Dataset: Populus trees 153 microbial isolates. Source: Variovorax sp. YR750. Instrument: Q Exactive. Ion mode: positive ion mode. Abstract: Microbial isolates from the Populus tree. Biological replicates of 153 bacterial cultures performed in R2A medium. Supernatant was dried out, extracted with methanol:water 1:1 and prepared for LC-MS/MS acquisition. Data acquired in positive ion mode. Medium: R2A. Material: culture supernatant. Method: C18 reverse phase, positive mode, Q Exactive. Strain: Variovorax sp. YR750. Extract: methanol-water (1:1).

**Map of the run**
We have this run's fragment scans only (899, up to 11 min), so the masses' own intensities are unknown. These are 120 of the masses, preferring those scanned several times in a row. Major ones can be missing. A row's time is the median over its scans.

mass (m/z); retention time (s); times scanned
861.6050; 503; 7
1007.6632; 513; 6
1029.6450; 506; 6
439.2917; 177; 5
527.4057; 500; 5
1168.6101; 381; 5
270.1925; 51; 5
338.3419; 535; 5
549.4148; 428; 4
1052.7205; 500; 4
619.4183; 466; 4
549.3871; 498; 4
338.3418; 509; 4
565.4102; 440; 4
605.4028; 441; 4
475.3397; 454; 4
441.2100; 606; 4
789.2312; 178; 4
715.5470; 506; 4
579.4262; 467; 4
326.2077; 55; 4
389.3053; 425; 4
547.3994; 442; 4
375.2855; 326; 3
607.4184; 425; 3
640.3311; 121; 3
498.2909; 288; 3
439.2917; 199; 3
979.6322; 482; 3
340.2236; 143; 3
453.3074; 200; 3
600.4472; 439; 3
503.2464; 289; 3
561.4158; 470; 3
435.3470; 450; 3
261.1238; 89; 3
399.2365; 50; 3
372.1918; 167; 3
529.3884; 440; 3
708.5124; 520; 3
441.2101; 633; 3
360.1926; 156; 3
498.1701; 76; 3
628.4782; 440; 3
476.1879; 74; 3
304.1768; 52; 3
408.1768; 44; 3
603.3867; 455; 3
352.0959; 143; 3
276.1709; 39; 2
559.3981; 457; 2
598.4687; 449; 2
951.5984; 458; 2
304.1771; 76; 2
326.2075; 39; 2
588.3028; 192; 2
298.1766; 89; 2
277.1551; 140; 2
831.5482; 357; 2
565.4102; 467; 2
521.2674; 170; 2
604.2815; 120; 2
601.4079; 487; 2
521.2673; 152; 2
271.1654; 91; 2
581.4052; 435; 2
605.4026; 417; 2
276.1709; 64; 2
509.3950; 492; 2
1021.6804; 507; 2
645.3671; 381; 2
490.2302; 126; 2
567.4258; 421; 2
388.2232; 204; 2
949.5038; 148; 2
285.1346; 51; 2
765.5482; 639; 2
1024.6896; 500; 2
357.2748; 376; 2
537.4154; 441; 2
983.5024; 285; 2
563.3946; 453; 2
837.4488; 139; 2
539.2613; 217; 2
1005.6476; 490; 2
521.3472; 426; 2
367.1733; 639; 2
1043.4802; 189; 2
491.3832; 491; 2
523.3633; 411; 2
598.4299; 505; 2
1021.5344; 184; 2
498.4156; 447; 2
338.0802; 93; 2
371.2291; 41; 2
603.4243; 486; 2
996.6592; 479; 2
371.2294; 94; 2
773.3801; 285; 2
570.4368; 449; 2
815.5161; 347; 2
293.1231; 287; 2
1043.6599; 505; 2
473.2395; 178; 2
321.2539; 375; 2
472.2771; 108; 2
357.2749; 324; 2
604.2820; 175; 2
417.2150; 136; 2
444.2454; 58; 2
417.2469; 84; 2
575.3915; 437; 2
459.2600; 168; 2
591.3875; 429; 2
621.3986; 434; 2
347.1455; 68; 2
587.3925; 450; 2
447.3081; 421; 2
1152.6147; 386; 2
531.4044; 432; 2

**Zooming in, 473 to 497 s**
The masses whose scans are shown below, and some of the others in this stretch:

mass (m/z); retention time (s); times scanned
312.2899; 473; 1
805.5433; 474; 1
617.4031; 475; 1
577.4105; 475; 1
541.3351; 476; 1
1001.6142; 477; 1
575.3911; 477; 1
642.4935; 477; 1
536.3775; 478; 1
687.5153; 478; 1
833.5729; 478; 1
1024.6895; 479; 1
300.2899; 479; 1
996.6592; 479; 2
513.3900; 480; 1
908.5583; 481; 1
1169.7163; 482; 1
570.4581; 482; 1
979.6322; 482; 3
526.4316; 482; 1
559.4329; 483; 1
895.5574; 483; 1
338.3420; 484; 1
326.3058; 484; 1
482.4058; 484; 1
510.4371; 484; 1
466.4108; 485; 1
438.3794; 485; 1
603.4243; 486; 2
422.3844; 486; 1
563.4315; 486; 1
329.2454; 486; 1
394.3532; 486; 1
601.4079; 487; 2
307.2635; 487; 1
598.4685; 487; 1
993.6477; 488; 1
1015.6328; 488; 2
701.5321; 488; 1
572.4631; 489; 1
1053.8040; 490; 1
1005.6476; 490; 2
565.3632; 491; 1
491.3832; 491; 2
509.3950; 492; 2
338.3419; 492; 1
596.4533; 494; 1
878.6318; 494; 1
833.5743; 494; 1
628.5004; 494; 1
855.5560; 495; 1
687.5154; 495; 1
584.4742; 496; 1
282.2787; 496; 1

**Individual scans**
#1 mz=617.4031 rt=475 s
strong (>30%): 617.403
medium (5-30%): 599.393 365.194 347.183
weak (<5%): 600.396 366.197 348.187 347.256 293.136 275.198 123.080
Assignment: Likely formula C34H58O8 ([M+Na]+, ion C34H58NaO8+). Confidence 0.91.
Peak assignments:
  123.080 = C8H11O+
  275.198 = C16H28NaO2+
  293.136 = C14H22NaO5+
  347.183 = C18H28NaO5+
  347.256 = C20H36NaO3+
  365.194 = C18H30NaO6+
  599.393 = C34H56NaO7+ (H2O lost)
  617.403 = precursor

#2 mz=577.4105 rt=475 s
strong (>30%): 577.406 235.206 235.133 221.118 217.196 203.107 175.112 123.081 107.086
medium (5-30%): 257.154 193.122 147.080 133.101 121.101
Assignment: Candidate ion formulas, none certain: C34H57O7+, score 0.89. If right, neutral C34H56O7, [M+H]+. If C34H57O7+: fragment formulas: 257.154 C17H21O2+, 235.206 C16H27O+, 235.133 C14H19O3+, 221.118 C13H17O3+, 217.196 C16H25+, 203.107 C13H15O2+, 193.122 C12H17O2+, 175.112 C12H15O+, 147.080 C10H11O+, 133.101 C10H13+, 123.081 C8H11O+, 121.101 C9H13+, 107.086 C8H11+. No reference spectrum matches.

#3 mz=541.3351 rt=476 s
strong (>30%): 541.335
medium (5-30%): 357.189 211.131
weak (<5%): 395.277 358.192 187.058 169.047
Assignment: Likely formula C27H50O9 ([M+Na]+, ion C27H50NaO9+). Confidence 0.99.
Structure candidates for C27H50O9 [M+Na]+, most likely first:
  14% CCCCCCCCC(CC(=O)O)OC(=O)CC(CCCCCCC)OC1OC(C)C(O)C(O)C1O (in silico)
  5% CCCCCCCC(CC(=O)OC)OC(=O)CC(CCCCCCC)OC1OC(C)C(O)C(O)C1O (in silico)
  81% none of these
Peak assignments:
  169.047 = C6H10NaO4+
  187.058 = C6H12NaO5+
  211.131 = C10H20NaO3+
  357.189 = C16H30NaO7+
  395.277 = C21H40NaO5+
  541.335 = precursor

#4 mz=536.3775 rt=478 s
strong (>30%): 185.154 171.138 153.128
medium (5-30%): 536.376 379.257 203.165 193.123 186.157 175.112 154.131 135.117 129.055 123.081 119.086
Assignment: Likely formula C27H50O9 ([M+NH4]+, ion C27H54NO9+). Confidence 0.98. Likely class: Fatty Acyls.
Peak assignments:
  119.086 = C9H11+
  123.081 = C8H11O+
  129.055 = C6H9O3+
  135.117 = C10H15+
  153.128 = C10H17O+
  171.138 = C10H19O2+
  175.112 = C12H15O+
  185.154 = C11H21O2+
  193.123 = C12H17O2+
  203.165 = C11H23O3+
  536.376 = precursor

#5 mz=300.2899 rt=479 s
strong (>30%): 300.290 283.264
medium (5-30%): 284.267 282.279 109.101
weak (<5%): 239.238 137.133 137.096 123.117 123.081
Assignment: [M+H]+ of C18H37NO2; probably Palmitoylethanolamide, CCCCCCCCCCCCCCCC(=O)NCCO or a near isomer. Confidence 0.71.
Peak assignments:
  109.101 = C8H13+
  123.117 = C9H15+
  239.238 = C16H31O+ (C2H7NO lost)
  282.279 = C18H36NO+ (H2O lost)
  283.264 = C18H35O2+ (NH3 lost)
  300.290 = precursor

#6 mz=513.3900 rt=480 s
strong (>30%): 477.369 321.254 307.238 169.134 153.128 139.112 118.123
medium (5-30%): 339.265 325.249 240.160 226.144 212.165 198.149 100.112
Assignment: Likely formula C28H52N2O6 ([M+H]+, ion C28H53N2O6+). Confidence 0.82.
Peak assignments:
  100.112 = C6H14N+
  118.123 = C6H16NO+
  139.112 = C9H15O+
  153.128 = C10H17O+
  169.134 = C9H17N2O+
  198.149 = C11H20NO2+
  212.165 = C12H22NO2+
  226.144 = C12H20NO3+
  240.160 = C13H22NO3+
  307.238 = C18H31N2O2+
  321.254 = C19H33N2O2+
  325.249 = C18H33N2O3+
  339.265 = C19H35N2O3+
  477.369 = C28H49N2O4+ (2 H2O lost)

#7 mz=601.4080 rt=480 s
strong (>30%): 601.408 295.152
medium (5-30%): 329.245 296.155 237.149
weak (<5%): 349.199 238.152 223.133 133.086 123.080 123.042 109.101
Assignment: Candidate ion formulas, none certain: C34H58NaO7+, score 0.43. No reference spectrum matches.

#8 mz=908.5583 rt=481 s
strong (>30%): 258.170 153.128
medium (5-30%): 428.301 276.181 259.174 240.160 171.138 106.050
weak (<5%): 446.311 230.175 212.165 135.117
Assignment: Low-mass fragments fit 171.138 C10H19O2+, 153.128 C10H17O+, 106.050 C3H8NO3+. No confident formula. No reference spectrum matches.

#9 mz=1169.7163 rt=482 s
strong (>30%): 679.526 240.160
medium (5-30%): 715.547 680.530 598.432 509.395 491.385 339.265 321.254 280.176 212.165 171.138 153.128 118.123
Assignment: Low-mass fragments fit 171.138 C10H19O2+, 153.128 C10H17O+, 118.123 C6H16NO+. No confident formula. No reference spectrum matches.

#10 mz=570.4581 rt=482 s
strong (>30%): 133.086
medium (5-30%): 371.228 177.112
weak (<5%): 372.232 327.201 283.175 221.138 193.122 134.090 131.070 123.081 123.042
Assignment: Likely formula C29H60O9 ([M+NH4]+, ion C29H64NO9+). Confidence 0.92. Likely class: Organooxygen compounds.
Structure candidates for C29H60O9 [M+NH4]+, most likely first:
  27% CCCCCCCCCCCC(C)OCCOCCOCCOCCOCCOCCOCCOCCO
  18% CCCCCCCCCCCCCOCCOCCOCCOCCOCCOCCOCCOCCO
  55% none of these
Peak assignments:
  133.086 = C6H13O3+
  177.112 = C8H17O4+
  371.228 = C16H35O9+

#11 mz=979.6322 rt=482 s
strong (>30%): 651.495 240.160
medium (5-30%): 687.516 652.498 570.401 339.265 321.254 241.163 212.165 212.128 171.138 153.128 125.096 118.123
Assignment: Likely formula C49H90N2O17 ([M+H]+, ion C49H91N2O17+). Confidence 0.85.
Peak assignments:
  118.123 = C6H16NO+
  125.096 = C8H13O+
  153.128 = C10H17O+
  171.138 = C10H19O2+
  212.128 = C11H18NO3+
  212.165 = C12H22NO2+
  240.160 = C13H22NO3+
  321.254 = C19H33N2O2+
  339.265 = C19H35N2O3+
  570.401 = C31H56NO8+
  651.495 = C37H67N2O7+
  687.516 = C37H71N2O9+

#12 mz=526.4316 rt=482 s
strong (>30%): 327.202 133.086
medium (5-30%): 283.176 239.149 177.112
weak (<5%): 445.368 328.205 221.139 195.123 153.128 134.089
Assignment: Likely formula C27H56O8 ([M+NH4]+, ion C27H60NO8+). Confidence 0.98. Likely class: Organooxygen compounds.
Structure candidates for C27H56O8 [M+NH4]+, most likely first:
  17% CCCCCCCCCCCCCOCCOCCOCCOCCOCCOCCOCCO
  9% CCCCCCCCCCCC(C)OCCOCCOCCOCCOCCOCCOCCO (in silico)
  74% none of these
Peak assignments:
  239.149 = C10H23O6+
  283.176 = C12H27O7+
  327.202 = C14H31O8+

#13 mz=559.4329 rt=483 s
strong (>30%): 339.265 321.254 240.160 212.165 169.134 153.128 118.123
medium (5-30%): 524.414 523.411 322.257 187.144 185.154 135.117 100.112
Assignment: Best ion formula, uncertain: C30H59N2O7+. This ion alone may not settle the call. Confidence 0.63.
Peak assignments:
  100.112 = C6H14N+
  118.123 = C6H16NO+
  135.117 = C10H15+
  153.128 = C10H17O+
  169.134 = C9H17N2O+
  185.154 = C11H21O2+
  187.144 = C9H19N2O2+
  212.165 = C12H22NO2+
  240.160 = C13H22NO3+
  339.265 = C19H35N2O3+
  523.411 = C30H55N2O5+ (2 H2O lost)

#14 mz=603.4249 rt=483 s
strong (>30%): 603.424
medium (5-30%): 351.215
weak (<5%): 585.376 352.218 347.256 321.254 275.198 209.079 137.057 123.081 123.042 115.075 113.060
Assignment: Low-mass fragments fit 123.081 C8H11O+, 115.075 C6H11O2+. No confident formula. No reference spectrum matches.

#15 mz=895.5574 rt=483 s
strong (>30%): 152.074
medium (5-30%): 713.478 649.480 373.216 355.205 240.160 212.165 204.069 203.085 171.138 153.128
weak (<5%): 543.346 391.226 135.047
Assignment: Low-mass fragments fit 171.138 C10H19O2+, 153.128 C10H17O+. No confident formula. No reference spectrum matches.

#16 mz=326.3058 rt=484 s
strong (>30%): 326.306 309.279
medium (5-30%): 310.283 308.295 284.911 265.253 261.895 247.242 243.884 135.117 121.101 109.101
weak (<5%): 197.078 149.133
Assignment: A weak lead: NAE 18:1, C20H39NO2, [M+H]+. Confidence 0.57.
Peak assignments:
  109.101 = C8H13+
  121.101 = C9H13+
  135.117 = C10H15+
  149.133 = C11H17+
  247.242 = C18H31+
  265.253 = C18H33O+ (C2H7NO lost)
  308.295 = C20H38NO+ (H2O lost)
  309.279 = C20H37O2+ (NH3 lost)
  326.306 = precursor

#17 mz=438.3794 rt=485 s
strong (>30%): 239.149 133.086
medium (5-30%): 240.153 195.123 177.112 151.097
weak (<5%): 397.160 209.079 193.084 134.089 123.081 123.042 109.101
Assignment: Likely formula C23H48O6 ([M+NH4]+, ion C23H52NO6+). Confidence 0.92.
Structure candidates for C23H48O6 [M+NH4]+, most likely first:
  13% 2-[2-[2-[2-(2-tridecoxyethoxy)ethoxy]ethoxy]ethoxy]ethanol, CCCCCCCCCCCCCOCCOCCOCCOCCOCCO
  12% CCCCCCCCCCCC(C)OCCOCCOCCOCCOCCO (in silico)
  75% none of these
Peak assignments:
  151.097 = C6H15O4+
  195.123 = C8H19O5+
  239.149 = C10H23O6+

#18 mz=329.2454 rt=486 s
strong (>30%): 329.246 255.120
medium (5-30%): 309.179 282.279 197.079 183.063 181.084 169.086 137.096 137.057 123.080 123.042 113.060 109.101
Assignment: Best ion formula, uncertain: C20H34NaO2+. This ion alone may not settle the call.

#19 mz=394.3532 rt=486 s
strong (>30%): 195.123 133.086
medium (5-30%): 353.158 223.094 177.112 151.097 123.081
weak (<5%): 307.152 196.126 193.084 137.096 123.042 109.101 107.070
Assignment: [M+NH4]+ of C21H44O5; a weak lead is 2-[2-[2-(2-tridecan-7-yloxyethoxy)ethoxy]ethoxy]ethanol, CCCCCCC(CCCCCC)OCCOCCOCCOCCO or something close to it. Confidence 0.52. Likely class: Organooxygen compounds.
Peak assignments:
  107.070 = C4H11O3+
  109.101 = C8H13+
  123.081 = C8H11O+
  151.097 = C6H15O4+
  195.123 = C8H19O5+

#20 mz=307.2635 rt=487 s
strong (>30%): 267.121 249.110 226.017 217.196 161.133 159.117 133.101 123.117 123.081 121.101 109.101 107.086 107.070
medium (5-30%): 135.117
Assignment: Best ion formula, uncertain: C20H35O2+. Confidence 0.89.
Peak assignments:
  107.086 = C8H11+
  109.101 = C8H13+
  121.101 = C9H13+
  123.081 = C8H11O+
  123.117 = C9H15+
  133.101 = C10H13+
  135.117 = C10H15+
  159.117 = C12H15+
  161.133 = C12H17+
  217.196 = C16H25+ (C4H10O2 lost)

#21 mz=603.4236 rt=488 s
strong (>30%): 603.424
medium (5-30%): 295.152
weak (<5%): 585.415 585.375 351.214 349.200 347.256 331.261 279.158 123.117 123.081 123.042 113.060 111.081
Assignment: Best ion formula, uncertain: C34H60NaO7+. Confidence 0.57.
Peak assignments:
  111.081 = C7H11O+
  113.060 = C6H9O2+
  123.042 = C5H8NaO2+
  123.081 = C8H11O+
  123.117 = C9H15+
  279.158 = C14H24NaO4+
  295.152 = C14H24NaO5+
  331.261 = C20H36NaO2+
  347.256 = C20H36NaO3+
  349.200 = C18H30NaO5+
  351.214 = C18H32NaO5+
  585.415 = C34H58NaO6+ (H2O lost)
  603.424 = precursor

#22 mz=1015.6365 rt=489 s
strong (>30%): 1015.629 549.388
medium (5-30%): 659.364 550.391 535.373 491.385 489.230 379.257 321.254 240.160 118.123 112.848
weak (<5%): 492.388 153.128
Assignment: Low-mass fragments fit 153.128 C10H17O+, 118.123 C6H16NO+. No confident formula. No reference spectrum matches.

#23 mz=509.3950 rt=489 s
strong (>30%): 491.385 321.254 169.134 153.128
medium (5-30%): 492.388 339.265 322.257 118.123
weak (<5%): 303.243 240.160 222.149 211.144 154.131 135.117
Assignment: Composition C29H53N2O5+; not identified further. Confidence 0.96.
Peak assignments:
  118.123 = C6H16NO+
  153.128 = C10H17O+
  169.134 = C9H17N2O+
  211.144 = C11H19N2O2+
  222.149 = C13H20NO2+
  303.243 = C19H31N2O+
  321.254 = C19H33N2O2+
  339.265 = C19H35N2O3+
  491.385 = C29H51N2O4+ (H2O lost)

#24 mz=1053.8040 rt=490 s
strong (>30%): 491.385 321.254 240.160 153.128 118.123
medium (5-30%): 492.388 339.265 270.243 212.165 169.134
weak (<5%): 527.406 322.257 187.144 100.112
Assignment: Composition C58H109N4O12+; not identified further. Confidence 0.91. Likely class: Carboxylic acids and derivatives.
Peak assignments:
  100.112 = C6H14N+
  118.123 = C6H16NO+
  153.128 = C10H17O+
  169.134 = C9H17N2O+
  187.144 = C9H19N2O2+
  212.165 = C12H22NO2+
  240.160 = C13H22NO3+
  270.243 = C16H32NO2+
  321.254 = C19H33N2O2+
  339.265 = C19H35N2O3+
  491.385 = C29H51N2O4+

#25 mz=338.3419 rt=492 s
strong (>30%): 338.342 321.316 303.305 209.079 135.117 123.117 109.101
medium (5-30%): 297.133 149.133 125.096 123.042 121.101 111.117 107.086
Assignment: A weak lead: FA 22:1 amide, C22H43NO, [M+H]+. Confidence 0.58.
Peak assignments:
  107.086 = C8H11+
  109.101 = C8H13+
  111.117 = C8H15+
  121.101 = C9H13+
  123.117 = C9H15+
  125.096 = C8H13O+
  135.117 = C10H15+
  149.133 = C11H17+
  303.305 = C22H39+ (H2O + NH3 lost)
  321.316 = C22H41O+ (NH3 lost)
  338.342 = precursor

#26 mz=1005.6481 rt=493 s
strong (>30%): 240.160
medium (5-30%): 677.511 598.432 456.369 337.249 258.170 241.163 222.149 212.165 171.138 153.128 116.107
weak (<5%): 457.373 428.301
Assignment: Low-mass fragments fit 171.138 C10H19O2+, 153.128 C10H17O+, 116.107 C6H14NO+. No confident formula. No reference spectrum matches.

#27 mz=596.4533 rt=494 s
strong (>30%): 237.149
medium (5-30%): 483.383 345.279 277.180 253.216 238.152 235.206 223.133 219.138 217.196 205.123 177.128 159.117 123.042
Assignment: Likely formula C34H58O7 ([M+NH4]+, ion C34H62NO7+). This ion alone may not settle the call. Confidence 0.90.
Peak assignments:
  159.117 = C12H15+
  177.128 = C12H17O+
  205.123 = C13H17O2+
  217.196 = C16H25+
  219.138 = C14H19O2+
  223.133 = C13H19O3+
  235.206 = C16H27O+
  237.149 = C14H21O3+
  253.216 = C16H29O2+
  277.180 = C17H25O3+
  345.279 = C23H37O2+
  483.383 = C32H51O3+

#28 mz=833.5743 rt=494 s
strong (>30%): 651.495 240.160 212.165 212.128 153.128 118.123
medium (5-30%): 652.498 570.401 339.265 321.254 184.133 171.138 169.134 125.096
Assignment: Likely formula C43H80N2O13 ([M+H]+, ion C43H81N2O13+). Confidence 0.87.
Peak assignments:
  118.123 = C6H16NO+
  125.096 = C8H13O+
  153.128 = C10H17O+
  169.134 = C9H17N2O+
  171.138 = C10H19O2+
  184.133 = C10H18NO2+
  212.128 = C11H18NO3+
  212.165 = C12H22NO2+
  240.160 = C13H22NO3+
  321.254 = C19H33N2O2+
  339.265 = C19H35N2O3+
  570.401 = C31H56NO8+
  651.495 = C37H67N2O7+

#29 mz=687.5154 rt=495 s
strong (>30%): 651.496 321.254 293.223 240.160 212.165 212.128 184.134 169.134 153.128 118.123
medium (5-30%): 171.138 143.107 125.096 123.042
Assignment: Likely formula C37H70N2O9 ([M+H]+, ion C37H71N2O9+). Confidence 0.81.
Peak assignments:
  118.123 = C6H16NO+
  125.096 = C8H13O+
  143.107 = C8H15O2+
  153.128 = C10H17O+
  169.134 = C9H17N2O+
  171.138 = C10H19O2+
  184.134 = C10H18NO2+
  212.128 = C11H18NO3+
  212.165 = C12H22NO2+
  240.160 = C13H22NO3+
  293.223 = C17H29N2O2+
  321.254 = C19H33N2O2+
  651.496 = C37H67N2O7+ (2 H2O lost)

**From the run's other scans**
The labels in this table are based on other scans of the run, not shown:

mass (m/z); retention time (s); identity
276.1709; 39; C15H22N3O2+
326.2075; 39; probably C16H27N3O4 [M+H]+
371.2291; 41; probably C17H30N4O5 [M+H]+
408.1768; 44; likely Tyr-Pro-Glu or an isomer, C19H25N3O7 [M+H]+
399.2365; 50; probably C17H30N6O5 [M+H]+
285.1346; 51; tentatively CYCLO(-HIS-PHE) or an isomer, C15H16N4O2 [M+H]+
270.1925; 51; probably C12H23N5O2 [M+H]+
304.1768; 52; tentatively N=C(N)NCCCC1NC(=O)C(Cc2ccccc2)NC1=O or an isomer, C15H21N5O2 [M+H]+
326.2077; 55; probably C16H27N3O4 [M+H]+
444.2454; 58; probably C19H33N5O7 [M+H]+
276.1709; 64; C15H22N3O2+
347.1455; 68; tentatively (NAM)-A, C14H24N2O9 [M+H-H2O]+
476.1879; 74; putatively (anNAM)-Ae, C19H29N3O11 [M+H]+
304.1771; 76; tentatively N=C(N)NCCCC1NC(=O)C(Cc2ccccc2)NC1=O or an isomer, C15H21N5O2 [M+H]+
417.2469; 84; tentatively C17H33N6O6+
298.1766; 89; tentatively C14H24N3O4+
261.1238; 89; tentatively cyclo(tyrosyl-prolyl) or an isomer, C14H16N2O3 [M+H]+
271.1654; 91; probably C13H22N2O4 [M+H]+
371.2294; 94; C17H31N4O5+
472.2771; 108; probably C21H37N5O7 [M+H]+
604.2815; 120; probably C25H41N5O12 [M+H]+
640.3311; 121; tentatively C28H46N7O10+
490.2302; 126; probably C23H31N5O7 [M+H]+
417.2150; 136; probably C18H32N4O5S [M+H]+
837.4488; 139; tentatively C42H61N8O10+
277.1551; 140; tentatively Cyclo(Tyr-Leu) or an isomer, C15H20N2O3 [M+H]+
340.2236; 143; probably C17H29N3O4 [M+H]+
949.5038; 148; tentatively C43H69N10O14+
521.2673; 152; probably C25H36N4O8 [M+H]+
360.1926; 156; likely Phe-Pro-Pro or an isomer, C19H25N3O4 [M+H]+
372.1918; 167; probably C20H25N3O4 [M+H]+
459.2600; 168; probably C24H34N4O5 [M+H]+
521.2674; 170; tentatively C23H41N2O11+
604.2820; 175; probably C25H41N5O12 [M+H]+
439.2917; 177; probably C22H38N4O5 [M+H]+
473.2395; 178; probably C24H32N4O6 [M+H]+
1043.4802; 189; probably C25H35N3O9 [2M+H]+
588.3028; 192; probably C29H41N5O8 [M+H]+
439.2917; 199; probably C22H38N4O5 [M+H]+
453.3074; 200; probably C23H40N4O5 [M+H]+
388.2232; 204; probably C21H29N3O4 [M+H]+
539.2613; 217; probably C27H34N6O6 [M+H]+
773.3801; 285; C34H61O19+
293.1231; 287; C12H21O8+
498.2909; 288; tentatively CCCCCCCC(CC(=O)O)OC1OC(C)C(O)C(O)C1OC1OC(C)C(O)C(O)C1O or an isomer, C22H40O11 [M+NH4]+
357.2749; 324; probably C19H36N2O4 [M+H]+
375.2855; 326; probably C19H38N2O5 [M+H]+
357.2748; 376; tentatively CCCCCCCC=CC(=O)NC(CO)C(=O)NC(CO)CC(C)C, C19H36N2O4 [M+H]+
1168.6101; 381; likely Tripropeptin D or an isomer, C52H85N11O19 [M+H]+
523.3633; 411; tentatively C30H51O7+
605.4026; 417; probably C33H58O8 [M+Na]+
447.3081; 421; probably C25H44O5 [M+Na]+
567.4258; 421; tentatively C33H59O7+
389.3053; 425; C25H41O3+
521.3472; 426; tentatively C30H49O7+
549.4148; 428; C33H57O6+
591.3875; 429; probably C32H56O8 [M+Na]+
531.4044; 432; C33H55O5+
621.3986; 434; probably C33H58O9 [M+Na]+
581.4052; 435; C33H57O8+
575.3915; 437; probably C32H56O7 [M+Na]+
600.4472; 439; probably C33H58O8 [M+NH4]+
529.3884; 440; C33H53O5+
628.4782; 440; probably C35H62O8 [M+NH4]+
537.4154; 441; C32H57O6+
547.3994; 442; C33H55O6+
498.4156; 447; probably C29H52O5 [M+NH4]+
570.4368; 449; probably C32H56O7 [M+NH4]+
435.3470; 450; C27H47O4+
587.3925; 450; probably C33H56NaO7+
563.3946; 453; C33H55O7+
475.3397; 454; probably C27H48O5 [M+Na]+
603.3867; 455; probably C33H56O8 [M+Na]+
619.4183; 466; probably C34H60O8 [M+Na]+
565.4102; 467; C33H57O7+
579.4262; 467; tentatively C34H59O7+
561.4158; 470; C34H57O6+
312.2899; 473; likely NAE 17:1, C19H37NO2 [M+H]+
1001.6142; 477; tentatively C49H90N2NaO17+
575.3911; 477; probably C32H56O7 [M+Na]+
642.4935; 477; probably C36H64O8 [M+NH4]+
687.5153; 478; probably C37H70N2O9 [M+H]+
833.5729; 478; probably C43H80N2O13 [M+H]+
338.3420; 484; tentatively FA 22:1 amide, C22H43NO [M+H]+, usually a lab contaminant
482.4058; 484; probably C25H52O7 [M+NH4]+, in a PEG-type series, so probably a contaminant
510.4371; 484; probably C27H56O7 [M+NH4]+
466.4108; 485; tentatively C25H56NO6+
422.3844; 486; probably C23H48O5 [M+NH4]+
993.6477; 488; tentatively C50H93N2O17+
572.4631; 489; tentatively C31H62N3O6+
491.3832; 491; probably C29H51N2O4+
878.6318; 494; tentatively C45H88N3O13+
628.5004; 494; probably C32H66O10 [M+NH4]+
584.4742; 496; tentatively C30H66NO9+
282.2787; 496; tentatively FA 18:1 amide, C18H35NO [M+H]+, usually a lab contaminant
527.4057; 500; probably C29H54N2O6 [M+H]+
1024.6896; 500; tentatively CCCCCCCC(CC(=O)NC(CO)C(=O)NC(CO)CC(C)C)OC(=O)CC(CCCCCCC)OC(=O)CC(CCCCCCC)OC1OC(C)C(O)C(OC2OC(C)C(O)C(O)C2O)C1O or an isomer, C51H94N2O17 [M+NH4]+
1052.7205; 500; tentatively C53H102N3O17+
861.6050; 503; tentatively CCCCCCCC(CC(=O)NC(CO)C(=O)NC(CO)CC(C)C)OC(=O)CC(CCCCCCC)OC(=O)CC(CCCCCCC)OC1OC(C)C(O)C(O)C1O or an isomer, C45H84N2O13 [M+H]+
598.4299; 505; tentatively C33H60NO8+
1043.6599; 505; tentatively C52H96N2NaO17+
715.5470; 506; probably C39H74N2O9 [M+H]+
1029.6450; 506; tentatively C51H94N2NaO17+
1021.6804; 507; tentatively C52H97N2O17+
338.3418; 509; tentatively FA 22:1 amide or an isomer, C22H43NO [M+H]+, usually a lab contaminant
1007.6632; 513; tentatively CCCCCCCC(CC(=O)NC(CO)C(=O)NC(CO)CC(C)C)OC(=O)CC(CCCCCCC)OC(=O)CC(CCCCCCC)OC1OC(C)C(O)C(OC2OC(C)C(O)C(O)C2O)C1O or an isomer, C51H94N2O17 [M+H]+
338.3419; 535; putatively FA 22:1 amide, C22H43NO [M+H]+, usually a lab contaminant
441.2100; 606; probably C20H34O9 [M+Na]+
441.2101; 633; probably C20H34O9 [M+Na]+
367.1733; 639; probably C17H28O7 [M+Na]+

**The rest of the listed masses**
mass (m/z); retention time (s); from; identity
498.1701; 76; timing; probably [M+Na]+ of the molecule that gives 476.1879 (putatively (anNAM)-Ae)
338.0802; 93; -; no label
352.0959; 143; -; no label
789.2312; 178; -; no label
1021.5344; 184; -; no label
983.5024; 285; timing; probably [2M+Na]+ of the molecule that gives 498.2909 (C22H40O11)
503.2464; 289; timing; probably [M+Na]+ of the molecule that gives 498.2909 (C22H40O11)
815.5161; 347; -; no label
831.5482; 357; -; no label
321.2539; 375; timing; probably [M+H-2H2O]+ of the molecule that gives 357.2748 (tentatively CCCCCCCC=CC(=O)NC(CO)C(=O)NC(CO)CC(C)C)
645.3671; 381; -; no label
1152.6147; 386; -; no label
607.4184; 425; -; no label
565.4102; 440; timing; probably [M+H-H2O]+ of the molecule that gives 600.4472 (C33H58O8)
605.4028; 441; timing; probably [M+Na]+ of the molecule that gives 600.4472 (C33H58O8)
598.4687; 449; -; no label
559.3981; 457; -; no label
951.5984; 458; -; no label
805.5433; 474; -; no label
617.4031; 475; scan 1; probably C34H58O8 [M+Na]+
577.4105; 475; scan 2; no label
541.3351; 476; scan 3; probably C27H50O9 [M+Na]+
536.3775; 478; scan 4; probably C27H50O9 [M+NH4]+
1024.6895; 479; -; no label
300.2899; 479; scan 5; likely Palmitoylethanolamide or an isomer, C18H37NO2 [M+H]+
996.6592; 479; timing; probably [M+NH4]+ of the molecule that gives 979.6322 (C49H90N2O17)
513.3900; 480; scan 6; probably C28H52N2O6 [M+H]+
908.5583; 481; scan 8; no label
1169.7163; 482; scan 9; no label
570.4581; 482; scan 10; probably C29H60O9 [M+NH4]+, in a PEG-type series, so probably a contaminant
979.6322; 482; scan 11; probably C49H90N2O17 [M+H]+
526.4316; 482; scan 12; probably C27H56O8 [M+NH4]+, in a PEG-type series, so probably a contaminant
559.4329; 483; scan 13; tentatively C30H59N2O7+
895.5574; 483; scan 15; no label
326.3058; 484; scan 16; tentatively NAE 18:1, C20H39NO2 [M+H]+
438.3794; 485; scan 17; probably C23H48O6 [M+NH4]+, in a PEG-type series, so probably a contaminant
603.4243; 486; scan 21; tentatively C34H60NaO7+
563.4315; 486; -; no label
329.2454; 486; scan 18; tentatively C20H34NaO2+
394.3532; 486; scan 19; tentatively 2-[2-[2-(2-tridecan-7-yloxyethoxy)ethoxy]ethoxy]ethanol or an isomer, C21H44O5 [M+NH4]+, usually a lab contaminant
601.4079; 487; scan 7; no label
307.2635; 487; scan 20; tentatively C20H35O2+
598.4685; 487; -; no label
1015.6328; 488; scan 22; no label
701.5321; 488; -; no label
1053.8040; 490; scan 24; C58H109N4O12+
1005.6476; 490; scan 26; no label
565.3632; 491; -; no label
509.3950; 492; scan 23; C29H53N2O5+
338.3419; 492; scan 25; tentatively FA 22:1 amide, C22H43NO [M+H]+, usually a lab contaminant
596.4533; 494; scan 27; probably C34H58O7 [M+NH4]+
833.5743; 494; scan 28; probably C43H80N2O13 [M+H]+
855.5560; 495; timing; probably [M+Na]+ of the molecule that gives 833.5743 (C43H80N2O13)
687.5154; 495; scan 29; probably C37H70N2O9 [M+H]+
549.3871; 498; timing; probably [M+Na]+ of the molecule that gives 527.4057 (C29H54N2O6)
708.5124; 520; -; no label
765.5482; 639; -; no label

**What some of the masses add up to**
- At 74 s, 2 masses probably come from one molecule, putatively (anNAM)-Ae (C19H29N3O11): 476.1879 [M+H]+ and 498.1701 [M+Na]+.
- At 288 s, 3 masses probably come from one molecule, tentatively CCCCCCCC(CC(=O)O)OC1OC(C)C(O)C(O)C1OC1OC(C)C(O)C(O)C1O or an isomer (C22H40O11): 498.2909 [M+NH4]+, 503.2464 [M+Na]+ and 983.5024 [2M+Na]+.
- At 376 s, 2 masses probably come from one molecule, tentatively CCCCCCCC=CC(=O)NC(CO)C(=O)NC(CO)CC(C)C (C19H36N2O4): 357.2748 [M+H]+ and 321.2539 [M+H-2H2O]+.
- At 439 s, 3 masses probably come from one molecule, C33H58O8: 600.4472 [M+NH4]+, 605.4028 [M+Na]+ and 565.4102 [M+H-H2O]+.
- At 482 s, 2 masses probably come from one molecule, C49H90N2O17: 979.6322 [M+H]+ and 996.6592 [M+NH4]+.
- At 494 s, 2 masses probably come from one molecule, C43H80N2O13: 833.5743 [M+H]+ and 855.5560 [M+Na]+.
- At 500 s, 2 masses probably come from one molecule, C29H54N2O6: 527.4057 [M+H]+ and 549.3871 [M+Na]+.